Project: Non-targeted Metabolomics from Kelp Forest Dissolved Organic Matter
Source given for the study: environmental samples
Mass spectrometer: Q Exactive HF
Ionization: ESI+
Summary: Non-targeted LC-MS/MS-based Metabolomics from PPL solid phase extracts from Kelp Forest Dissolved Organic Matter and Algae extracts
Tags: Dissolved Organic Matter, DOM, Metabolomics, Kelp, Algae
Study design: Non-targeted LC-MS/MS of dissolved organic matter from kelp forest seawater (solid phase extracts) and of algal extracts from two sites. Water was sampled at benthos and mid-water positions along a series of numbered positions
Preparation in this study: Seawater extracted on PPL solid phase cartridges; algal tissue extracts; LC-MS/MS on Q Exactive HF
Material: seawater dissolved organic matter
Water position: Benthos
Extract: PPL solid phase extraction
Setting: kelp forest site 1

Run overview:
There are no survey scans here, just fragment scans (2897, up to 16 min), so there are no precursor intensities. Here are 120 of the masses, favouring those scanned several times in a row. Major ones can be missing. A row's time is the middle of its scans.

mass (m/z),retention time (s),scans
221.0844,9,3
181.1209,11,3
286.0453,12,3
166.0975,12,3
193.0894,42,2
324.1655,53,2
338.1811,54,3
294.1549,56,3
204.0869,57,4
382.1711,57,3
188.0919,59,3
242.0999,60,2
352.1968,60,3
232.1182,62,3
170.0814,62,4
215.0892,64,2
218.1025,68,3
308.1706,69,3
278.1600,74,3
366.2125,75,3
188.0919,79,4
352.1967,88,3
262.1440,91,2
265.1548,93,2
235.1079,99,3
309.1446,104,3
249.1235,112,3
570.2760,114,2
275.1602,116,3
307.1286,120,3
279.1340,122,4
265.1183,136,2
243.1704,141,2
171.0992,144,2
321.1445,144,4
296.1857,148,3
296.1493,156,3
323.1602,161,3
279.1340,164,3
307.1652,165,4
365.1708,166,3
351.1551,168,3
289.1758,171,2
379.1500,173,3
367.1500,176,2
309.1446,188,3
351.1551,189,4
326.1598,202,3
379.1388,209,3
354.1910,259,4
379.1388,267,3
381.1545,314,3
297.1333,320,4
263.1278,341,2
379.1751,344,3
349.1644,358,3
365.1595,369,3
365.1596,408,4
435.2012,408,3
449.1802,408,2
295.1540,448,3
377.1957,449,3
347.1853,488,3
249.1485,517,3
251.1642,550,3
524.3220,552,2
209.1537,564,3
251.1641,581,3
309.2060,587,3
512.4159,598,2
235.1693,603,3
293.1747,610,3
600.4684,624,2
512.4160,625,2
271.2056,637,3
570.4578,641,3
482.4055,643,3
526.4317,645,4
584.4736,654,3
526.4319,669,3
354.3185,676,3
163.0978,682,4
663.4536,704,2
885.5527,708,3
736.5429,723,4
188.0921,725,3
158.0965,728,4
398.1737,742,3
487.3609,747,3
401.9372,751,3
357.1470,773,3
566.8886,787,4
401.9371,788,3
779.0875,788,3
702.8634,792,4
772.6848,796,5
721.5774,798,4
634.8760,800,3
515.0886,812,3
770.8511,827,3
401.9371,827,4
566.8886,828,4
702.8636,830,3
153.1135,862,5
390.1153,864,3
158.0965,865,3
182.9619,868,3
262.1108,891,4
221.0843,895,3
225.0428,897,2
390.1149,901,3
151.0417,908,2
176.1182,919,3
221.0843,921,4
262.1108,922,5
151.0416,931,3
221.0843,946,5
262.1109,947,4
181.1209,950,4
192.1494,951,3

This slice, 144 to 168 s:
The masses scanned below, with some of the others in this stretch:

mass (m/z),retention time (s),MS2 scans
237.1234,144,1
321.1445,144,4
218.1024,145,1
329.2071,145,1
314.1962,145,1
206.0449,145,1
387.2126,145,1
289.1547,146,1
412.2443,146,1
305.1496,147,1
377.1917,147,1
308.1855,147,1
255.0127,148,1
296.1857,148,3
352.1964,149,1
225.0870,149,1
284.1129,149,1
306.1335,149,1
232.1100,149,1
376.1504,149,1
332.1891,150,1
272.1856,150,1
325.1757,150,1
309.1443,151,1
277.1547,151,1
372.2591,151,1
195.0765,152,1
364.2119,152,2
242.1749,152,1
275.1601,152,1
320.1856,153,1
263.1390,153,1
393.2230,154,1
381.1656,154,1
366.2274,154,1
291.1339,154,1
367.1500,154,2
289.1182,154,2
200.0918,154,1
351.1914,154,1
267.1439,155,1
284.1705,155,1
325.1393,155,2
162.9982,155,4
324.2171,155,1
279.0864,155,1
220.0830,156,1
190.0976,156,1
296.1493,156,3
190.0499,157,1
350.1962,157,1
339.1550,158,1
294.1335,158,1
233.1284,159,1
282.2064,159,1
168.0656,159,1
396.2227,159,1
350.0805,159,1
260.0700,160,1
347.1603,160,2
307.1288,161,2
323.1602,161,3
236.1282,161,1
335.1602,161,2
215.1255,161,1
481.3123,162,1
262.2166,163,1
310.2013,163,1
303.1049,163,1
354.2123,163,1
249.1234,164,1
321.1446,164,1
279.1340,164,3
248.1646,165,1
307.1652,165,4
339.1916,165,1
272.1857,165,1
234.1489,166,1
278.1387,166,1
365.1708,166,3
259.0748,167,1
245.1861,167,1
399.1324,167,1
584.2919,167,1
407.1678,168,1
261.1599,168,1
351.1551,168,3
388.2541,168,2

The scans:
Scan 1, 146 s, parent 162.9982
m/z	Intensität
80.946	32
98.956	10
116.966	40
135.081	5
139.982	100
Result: Reads as inorganic or metal-containing ion.

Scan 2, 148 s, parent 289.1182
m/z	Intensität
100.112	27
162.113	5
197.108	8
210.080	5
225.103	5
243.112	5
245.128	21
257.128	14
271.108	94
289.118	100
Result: Composition C15H17N2O4+; not identified further.
Peak formulas, by exact mass: 289.118 precursor; 271.108 C15H15N2O3+; 245.128 C14H17N2O2+; 225.103 C14H13N2O+; 197.108 C13H13N2+

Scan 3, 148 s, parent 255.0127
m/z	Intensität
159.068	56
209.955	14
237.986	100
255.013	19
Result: Ion C10H12BrN2O+, likely [M+H]+ of C10H11BrN2O; structure open.
Peak formulas, by exact mass: 255.013 precursor; 237.986 C10H9BrNO+; 209.955 C8H5BrNO+; 159.068 C10H9NO+•

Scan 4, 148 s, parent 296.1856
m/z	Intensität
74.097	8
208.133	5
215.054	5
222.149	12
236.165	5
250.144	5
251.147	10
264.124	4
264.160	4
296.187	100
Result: Composition C16H26NO4+; not identified further.
Peak formulas, by exact mass: 296.187 precursor; 264.160 C15H22NO3+; 250.144 C14H20NO3+; 236.165 C14H22NO2+; 222.149 C13H20NO2+; 208.133 C12H18NO2+; 74.097 C4H12N+

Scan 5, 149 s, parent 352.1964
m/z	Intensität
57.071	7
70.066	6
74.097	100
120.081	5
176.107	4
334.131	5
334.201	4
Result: Candidate ion formulas, none certain: C15H30NO8+, score 0.46. Low-mass fragments fit 74.097 C4H12N+.

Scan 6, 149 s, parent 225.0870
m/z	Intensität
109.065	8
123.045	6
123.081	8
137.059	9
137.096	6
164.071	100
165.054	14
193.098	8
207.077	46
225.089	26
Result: Ion C10H13N2O4+, likely [M+H]+ of C10H12N2O4; structure open.
Peak formulas, by exact mass: 225.089 precursor; 207.077 C10H11N2O3+; 165.054 C9H9O3+; 164.071 C9H10NO2+; 137.096 C9H13O+; 137.059 C8H9O2+; 123.081 C8H11O+; 123.045 C7H7O2+; 109.065 C7H9O+

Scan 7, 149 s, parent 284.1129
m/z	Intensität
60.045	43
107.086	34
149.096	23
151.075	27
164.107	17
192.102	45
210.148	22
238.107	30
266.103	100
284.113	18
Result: Ion C13H18NO6+, likely [M+H]+ of C13H17NO6; structure open.
Peak formulas, by exact mass: 284.113 precursor; 266.103 C13H16NO5+; 238.107 C12H16NO4+; 192.102 C11H14NO2+; 164.107 C10H14NO+; 151.075 C9H11O2+; 149.096 C10H13O+; 107.086 C8H11+; 60.045 C2H6NO+

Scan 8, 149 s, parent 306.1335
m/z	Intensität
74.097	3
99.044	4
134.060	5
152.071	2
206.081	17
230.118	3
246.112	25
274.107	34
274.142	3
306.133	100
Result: Composition C16H20NO5+; not identified further.
Peak formulas, by exact mass: 306.133 precursor; 274.107 C15H16NO4+; 246.112 C14H16NO3+; 230.118 C14H16NO2+; 206.081 C11H12NO3+; 152.071 C8H10NO2+; 134.060 C8H8NO+; 99.044 C5H7O2+; 74.097 C4H12N+

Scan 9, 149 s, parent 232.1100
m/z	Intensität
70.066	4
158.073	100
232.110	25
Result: Candidate ion formulas, none certain: C11H19ClNO2+, score 0.11.

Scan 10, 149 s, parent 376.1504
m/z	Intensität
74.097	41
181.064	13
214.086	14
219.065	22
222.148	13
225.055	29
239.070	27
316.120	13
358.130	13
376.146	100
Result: No annotation.

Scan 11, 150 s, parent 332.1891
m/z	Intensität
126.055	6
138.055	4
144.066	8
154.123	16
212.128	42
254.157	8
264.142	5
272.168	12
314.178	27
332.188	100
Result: The ion is best explained as C16H30NO4S+.
Peak formulas, by exact mass: 332.188 precursor; 314.178 C16H28NO3S+; 272.168 C14H26NO2S+; 264.142 C15H22NOS+; 254.157 C14H24NOS+; 212.128 C11H18NO3+; 154.123 C9H16NO+; 144.066 C6H10NO3+; 138.055 C7H8NO2+; 126.055 C6H8NO2+

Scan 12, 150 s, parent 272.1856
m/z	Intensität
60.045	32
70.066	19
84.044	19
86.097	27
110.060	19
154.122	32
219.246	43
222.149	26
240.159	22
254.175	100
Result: Losses from the precursor: H2O to 254.175, CH4O to 240.159. Low-mass fragments fit 86.097 C5H12N+, 84.044 C4H6NO+, 70.066 C4H8N+, 60.045 C2H6NO+. Often a marker: 86.097 (leucine or isoleucine immonium), 84.044 (glutamate or glutamine fragment), 70.066 (proline immonium); isomers are possible.

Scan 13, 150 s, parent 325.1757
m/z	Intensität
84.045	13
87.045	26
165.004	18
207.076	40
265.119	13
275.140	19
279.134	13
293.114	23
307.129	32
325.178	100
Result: Ion formula probably C16H25N2O5+.
Peak formulas, by exact mass: 325.178 precursor; 279.134 C14H19N2O4+; 275.140 C15H19N2O3+; 265.119 C13H17N2O4+; 207.076 C10H11N2O3+; 87.045 C4H7O2+; 84.045 C4H6NO+

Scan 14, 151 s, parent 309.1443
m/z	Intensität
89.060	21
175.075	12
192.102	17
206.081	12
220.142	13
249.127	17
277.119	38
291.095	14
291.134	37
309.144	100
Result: Ion C15H21N2O5+, likely [M+H]+ of C15H20N2O5; structure open.
Peak formulas, by exact mass: 309.144 precursor; 291.134 C15H19N2O4+; 277.119 C14H17N2O4+; 206.081 C11H12NO3+; 192.102 C11H14NO2+; 175.075 C11H11O2+; 89.060 C4H9O2+

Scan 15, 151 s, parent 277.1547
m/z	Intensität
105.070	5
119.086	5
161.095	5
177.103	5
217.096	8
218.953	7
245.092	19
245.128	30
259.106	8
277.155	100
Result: Ion C15H21N2O3+, likely [M+H]+ of C15H20N2O3; structure open.

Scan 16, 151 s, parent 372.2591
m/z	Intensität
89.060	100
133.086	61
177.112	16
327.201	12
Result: Ion C16H38NO8+, likely [M+NH4]+ of C16H34O8; structure open.
Peak formulas, by exact mass: 327.201 C14H31O8+; 177.112 C8H17O4+; 133.086 C6H13O3+; 89.060 C4H9O2+
Ranked candidates for C16H34O8 [M+NH4]+: 0.20 CCOCCOCCOCCOCCOCCOCCOCCO; 0.80 something else

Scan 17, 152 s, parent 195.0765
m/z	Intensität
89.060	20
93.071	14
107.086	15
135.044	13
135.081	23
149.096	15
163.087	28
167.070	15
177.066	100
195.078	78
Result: Ion C9H11N2O3+, likely [M+H]+ of C9H10N2O3; structure open.
Peak formulas, by exact mass: 195.078 precursor; 177.066 C9H9N2O2+; 135.044 C8H7O2+; 107.086 C8H11+; 93.071 C7H9+

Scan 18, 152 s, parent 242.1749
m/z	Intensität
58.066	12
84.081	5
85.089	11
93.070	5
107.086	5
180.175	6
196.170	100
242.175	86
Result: Ion C13H24NO3+, likely [M+H]+ of C13H23NO3; structure open.
Peak formulas, by exact mass: 242.175 precursor; 196.170 C12H22NO+; 180.175 C12H22N+; 107.086 C8H11+; 93.070 C7H9+; 84.081 C5H10N+; 58.066 C3H8N+

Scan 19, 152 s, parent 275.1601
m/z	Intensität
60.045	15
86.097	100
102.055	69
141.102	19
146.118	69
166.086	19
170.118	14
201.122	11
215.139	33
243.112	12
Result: Ion C12H23N2O5+, likely [M+H]+ of C12H22N2O5; structure open. Class: Carboxylic acids and derivatives.
Peak formulas, by exact mass: 215.139 C10H19N2O3+; 170.118 C9H16NO2+; 166.086 C9H12NO2+; 146.118 C7H16NO2+; 141.102 C7H13N2O+; 102.055 C4H8NO2+; 86.097 C5H12N+; 60.045 C2H6NO+

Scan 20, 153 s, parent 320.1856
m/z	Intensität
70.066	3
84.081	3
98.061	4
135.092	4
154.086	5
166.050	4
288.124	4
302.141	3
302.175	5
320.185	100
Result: Composition C18H26NO4+; not identified further.
Peak formulas, by exact mass: 320.185 precursor; 302.175 C18H24NO3+; 166.050 C8H8NO3+; 154.086 C8H12NO2+; 98.061 C5H8NO+; 84.081 C5H10N+; 70.066 C4H8N+

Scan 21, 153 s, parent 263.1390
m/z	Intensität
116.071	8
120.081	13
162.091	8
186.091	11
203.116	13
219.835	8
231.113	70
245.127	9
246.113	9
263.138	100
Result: Composition C14H19N2O3+; not identified further.
Peak formulas, by exact mass: 263.138 precursor; 246.113 C14H16NO3+; 231.113 C13H15N2O2+; 186.091 C12H12NO+; 162.091 C10H12NO+; 120.081 C8H10N+; 116.071 C5H10NO2+

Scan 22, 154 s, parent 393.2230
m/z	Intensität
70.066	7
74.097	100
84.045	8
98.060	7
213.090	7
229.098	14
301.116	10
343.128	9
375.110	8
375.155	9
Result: Low-mass fragments fit 98.060 C5H8NO+, 84.045 C4H6NO+, 74.097 C4H12N+.

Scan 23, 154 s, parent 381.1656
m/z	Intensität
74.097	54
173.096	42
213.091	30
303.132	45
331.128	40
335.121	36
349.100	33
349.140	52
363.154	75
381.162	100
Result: Ion formula probably C18H25N2O7+. Another ion of the same compound would help confirm this.
Peak formulas, by exact mass: 349.140 C17H21N2O6+; 303.132 C13H21NO7+•; 213.091 C14H13O2+; 173.096 C12H13O+; 74.097 C4H12N+

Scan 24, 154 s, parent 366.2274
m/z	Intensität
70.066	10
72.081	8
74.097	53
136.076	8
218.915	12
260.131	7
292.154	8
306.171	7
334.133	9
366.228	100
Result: Ion C20H32NO5+, likely [M+H]+ of C20H31NO5; structure open.
Peak formulas, by exact mass: 366.228 precursor; 306.171 C17H24NO4+; 292.154 C16H22NO4+; 136.076 C8H10NO+; 74.097 C4H12N+; 72.081 C4H10N+; 70.066 C4H8N+
Ranked candidates for C20H31NO5 [M+H]+: 0.20 CC(C)C(=O)Oc1cc(OC(=O)C(C)C)cc(C(O)CNC(C)(C)C)c1; 0.80 something else

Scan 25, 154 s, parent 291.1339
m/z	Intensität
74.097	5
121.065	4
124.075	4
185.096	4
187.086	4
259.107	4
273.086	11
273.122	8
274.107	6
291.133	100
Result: Ion formula probably C15H19N2O4+.
Peak formulas, by exact mass: 291.133 precursor; 259.107 C14H15N2O3+; 187.086 C11H11N2O+; 185.096 C13H13O+; 124.075 C7H10NO+; 121.065 C8H9O+; 74.097 C4H12N+

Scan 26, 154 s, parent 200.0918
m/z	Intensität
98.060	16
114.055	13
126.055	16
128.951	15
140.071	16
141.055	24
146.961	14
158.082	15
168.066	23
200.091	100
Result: Composition C9H14NO4+; not identified further.
Peak formulas, by exact mass: 200.091 precursor; 168.066 C8H10NO3+; 158.082 C7H12NO3+; 141.055 C7H9O3+; 140.071 C7H10NO2+; 126.055 C6H8NO2+; 114.055 C5H8NO2+; 98.060 C5H8NO+

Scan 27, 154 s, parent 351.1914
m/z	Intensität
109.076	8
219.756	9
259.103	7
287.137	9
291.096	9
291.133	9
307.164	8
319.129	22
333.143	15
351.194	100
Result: Low-mass fragments fit 109.076 C6H9N2+.

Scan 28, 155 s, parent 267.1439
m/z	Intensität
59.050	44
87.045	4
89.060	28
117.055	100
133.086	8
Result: Ion C11H23O7+, likely [M+H]+ of C11H22O7; structure open. Class: Carboxylic acids and derivatives.
Peak formulas, by exact mass: 133.086 C6H13O3+; 117.055 C5H9O3+; 89.060 C4H9O2+; 87.045 C4H7O2+; 59.050 C3H7O+
Ranked candidates for C11H22O7 [M+H]+: 0.26 COC(=O)COCCOCCOCCOCCO; 0.74 something else

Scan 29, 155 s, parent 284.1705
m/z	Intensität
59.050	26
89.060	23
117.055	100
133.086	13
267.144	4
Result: Appears at about the same time as scan 28, and together they fit one molecule, C11H22O7, as [M+H]+ there and [M+NH4]+ here. [M+NH4]+ of C11H22O7; best candidate, uncertain: COC(=O)COCCOCCOCCOCCO. Class: Carboxylic acids and derivatives.
Peak formulas, by exact mass: 267.144 C11H23O7+; 133.086 C6H13O3+; 117.055 C5H9O3+; 89.060 C4H9O2+; 59.050 C3H7O+
Ranked candidates for C11H22O7 [M+NH4]+: 0.68 COC(=O)COCCOCCOCCOCCO; 0.32 something else

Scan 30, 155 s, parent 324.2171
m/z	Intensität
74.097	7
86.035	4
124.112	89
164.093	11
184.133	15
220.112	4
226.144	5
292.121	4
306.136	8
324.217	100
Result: Ion formula probably C18H30NO4+. This spectrum alone may not be enough to confirm it.
Peak formulas, by exact mass: 324.217 precursor; 226.144 C12H20NO3+; 184.133 C10H18NO2+

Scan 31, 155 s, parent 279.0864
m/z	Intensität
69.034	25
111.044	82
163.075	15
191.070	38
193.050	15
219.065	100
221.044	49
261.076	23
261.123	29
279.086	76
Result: Composition C14H15O6+; not identified further.
Peak formulas, by exact mass: 279.086 precursor; 261.076 C14H13O5+; 221.044 C11H9O5+; 219.065 C12H11O4+; 193.050 C10H9O4+; 191.070 C11H11O3+; 163.075 C10H11O2+; 111.044 C6H7O2+; 69.034 C4H5O+

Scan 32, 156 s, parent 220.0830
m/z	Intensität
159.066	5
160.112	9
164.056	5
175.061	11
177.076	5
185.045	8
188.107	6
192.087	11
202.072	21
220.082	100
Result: Composition C9H10N5O2+; not identified further. This scan alone may not settle the call.

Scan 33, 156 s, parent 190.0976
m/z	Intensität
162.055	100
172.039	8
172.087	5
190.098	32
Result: Ion formula probably C10H12N3O+. This scan alone may not settle the call. Some main peaks are unassigned, so the spectrum may be mixed.

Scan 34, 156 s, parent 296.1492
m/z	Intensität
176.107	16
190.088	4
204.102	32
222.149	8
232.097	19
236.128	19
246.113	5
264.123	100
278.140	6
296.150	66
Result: Ion C15H22NO5+, likely [M+H]+ of C15H21NO5; structure open.
Peak formulas, by exact mass: 296.150 precursor; 278.140 C15H20NO4+; 264.123 C14H18NO4+; 246.113 C14H16NO3+; 236.128 C13H18NO3+; 232.097 C13H14NO3+; 222.149 C13H20NO2+; 204.102 C12H14NO2+; 190.088 C11H12NO2+; 176.107 C11H14NO+

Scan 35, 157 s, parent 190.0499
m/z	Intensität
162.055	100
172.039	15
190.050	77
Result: Ion C10H8NO3+, likely [M+H]+ of C10H7NO3; structure open. Class: Quinolines and derivatives.
Peak formulas, by exact mass: 190.050 precursor; 172.039 C10H6NO2+; 162.055 C9H8NO2+

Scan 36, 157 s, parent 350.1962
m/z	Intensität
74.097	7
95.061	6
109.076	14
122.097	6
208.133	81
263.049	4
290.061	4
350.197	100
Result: Ion formula probably C19H28NO5+.
Peak formulas, by exact mass: 350.197 precursor; 208.133 C12H18NO2+; 122.097 C8H12N+; 74.097 C4H12N+

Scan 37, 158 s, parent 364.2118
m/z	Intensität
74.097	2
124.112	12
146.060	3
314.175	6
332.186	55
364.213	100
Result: Ion C20H30NO5+, likely [M+H]+ of C20H29NO5; structure open.
Peak formulas, by exact mass: 364.213 precursor; 332.186 C19H26NO4+; 314.175 C19H24NO3+; 146.060 C9H8NO+; 124.112 C8H14N+; 74.097 C4H12N+

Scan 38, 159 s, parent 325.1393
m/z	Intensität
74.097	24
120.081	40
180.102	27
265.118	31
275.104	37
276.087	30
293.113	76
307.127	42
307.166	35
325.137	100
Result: Losses from the precursor: CH4O to 293.113, C2H4O2 to 265.118. Low-mass fragments fit 120.081 C8H10N+. Often a marker: 120.081 (phenylalanine immonium); isomers are possible.

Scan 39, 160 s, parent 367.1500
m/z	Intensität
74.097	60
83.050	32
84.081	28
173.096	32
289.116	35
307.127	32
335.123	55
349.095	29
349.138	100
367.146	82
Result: Ion formula probably C17H23N2O7+. This scan alone may not settle the call.
Peak formulas, by exact mass: 367.146 precursor; 289.116 C12H19NO7+•; 173.096 C12H13O+; 84.081 C5H10N+; 83.050 C5H7O+; 74.097 C4H12N+

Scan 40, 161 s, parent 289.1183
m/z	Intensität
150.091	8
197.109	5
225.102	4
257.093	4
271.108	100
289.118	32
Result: Composition C15H17N2O4+; not identified further.
Peak formulas, by exact mass: 289.118 precursor; 271.108 C15H15N2O3+; 257.093 C14H13N2O3+; 225.102 C14H13N2O+; 150.091 C9H12NO+

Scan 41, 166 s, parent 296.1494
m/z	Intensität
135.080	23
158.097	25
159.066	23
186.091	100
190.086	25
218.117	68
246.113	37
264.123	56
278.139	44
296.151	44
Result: Ion C15H22NO5+, likely [M+H]+ of C15H21NO5; structure open.
Peak formulas, by exact mass: 296.151 precursor; 278.139 C15H20NO4+; 264.123 C14H18NO4+; 246.113 C14H16NO3+; 218.117 C13H16NO2+; 190.086 C11H12NO2+; 186.091 C12H12NO+; 159.066 C7H11O4+; 158.097 C11H12N+; 135.080 C9H11O+

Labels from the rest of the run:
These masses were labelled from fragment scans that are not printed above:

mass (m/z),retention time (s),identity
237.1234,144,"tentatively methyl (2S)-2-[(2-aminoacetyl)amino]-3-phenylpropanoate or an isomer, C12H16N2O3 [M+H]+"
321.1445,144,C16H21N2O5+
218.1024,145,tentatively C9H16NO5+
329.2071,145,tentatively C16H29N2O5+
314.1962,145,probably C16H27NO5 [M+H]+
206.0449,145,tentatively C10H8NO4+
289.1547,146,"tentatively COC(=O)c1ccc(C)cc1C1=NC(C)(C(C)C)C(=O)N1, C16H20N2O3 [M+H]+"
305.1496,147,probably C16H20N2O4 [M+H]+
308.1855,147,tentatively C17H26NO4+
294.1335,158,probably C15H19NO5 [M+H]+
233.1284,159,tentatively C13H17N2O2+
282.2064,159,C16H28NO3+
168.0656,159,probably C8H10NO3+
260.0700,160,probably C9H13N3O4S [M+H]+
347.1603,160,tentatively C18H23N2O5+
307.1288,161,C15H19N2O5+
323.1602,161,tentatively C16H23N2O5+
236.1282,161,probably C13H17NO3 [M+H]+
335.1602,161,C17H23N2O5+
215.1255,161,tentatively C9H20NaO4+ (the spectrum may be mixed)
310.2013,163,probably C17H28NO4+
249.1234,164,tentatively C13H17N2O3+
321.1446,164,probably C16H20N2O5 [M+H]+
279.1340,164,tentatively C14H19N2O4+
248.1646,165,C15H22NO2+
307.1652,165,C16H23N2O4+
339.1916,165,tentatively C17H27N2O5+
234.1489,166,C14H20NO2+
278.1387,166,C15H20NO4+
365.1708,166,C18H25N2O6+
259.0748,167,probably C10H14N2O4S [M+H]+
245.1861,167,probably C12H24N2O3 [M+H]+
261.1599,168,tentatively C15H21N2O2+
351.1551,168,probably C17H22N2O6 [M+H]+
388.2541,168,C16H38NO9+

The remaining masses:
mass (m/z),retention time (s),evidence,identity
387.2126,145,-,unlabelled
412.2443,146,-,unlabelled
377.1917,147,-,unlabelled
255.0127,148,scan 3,probably C10H11BrN2O [M+H]+
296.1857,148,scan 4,C16H26NO4+
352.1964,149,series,"probably a PEG-type polymer or detergent, one of a series 44.026 Da apart in neutral mass"
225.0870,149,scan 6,probably C10H12N2O4 [M+H]+
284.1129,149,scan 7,probably C13H17NO6 [M+H]+
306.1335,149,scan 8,C16H20NO5+
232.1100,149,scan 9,unlabelled
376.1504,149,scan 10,unlabelled
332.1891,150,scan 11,C16H30NO4S+
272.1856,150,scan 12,unlabelled
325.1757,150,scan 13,tentatively C16H25N2O5+
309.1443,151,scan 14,probably C15H20N2O5 [M+H]+
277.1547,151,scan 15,probably C15H20N2O3 [M+H]+
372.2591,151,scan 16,probably C16H34O8 [M+NH4]+
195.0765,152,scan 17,probably C9H10N2O3 [M+H]+
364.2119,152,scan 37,probably C20H29NO5 [M+H]+
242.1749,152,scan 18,probably C13H23NO3 [M+H]+
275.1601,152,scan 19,probably C12H22N2O5 [M+H]+
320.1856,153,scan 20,C18H26NO4+
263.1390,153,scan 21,C14H19N2O3+
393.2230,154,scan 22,unlabelled
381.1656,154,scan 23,tentatively C18H25N2O7+
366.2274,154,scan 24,probably C20H31NO5 [M+H]+
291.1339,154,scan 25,tentatively C15H19N2O4+
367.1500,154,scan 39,tentatively C17H23N2O7+
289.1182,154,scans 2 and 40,C15H17N2O4+
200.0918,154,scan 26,C9H14NO4+
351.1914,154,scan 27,unlabelled
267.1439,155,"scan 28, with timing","probably [M+H]+ of the molecule that gives 284.1705 (tentatively COC(=O)COCCOCCOCCOCCO), usually a lab contaminant"
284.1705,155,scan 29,"tentatively COC(=O)COCCOCCOCCOCCO, C11H22O7 [M+NH4]+, usually a lab contaminant"
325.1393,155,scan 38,unlabelled
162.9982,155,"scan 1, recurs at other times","probably an inorganic or metal-containing ion (perhaps background, or a peak's tail)"
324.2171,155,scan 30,tentatively C18H30NO4+
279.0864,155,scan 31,C14H15O6+
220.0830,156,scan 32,probably C9H10N5O2+
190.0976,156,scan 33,tentatively C10H12N3O+ (the spectrum may be mixed)
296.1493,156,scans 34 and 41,probably C15H21NO5 [M+H]+
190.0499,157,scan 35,probably C10H7NO3 [M+H]+
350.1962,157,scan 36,tentatively C19H28NO5+
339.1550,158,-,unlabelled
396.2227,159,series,"probably a PEG-type polymer or detergent, one of a series 44.026 Da apart in neutral mass"
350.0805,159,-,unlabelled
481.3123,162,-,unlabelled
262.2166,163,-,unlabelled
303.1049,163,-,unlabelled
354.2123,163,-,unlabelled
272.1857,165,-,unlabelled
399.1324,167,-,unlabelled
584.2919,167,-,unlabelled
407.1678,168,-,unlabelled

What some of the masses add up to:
- At 155 s, 2 masses probably come from one molecule, tentatively COC(=O)COCCOCCOCCOCCO (C11H22O7), usually a lab contaminant: 284.1705 [M+NH4]+ and 267.1439 [M+H]+.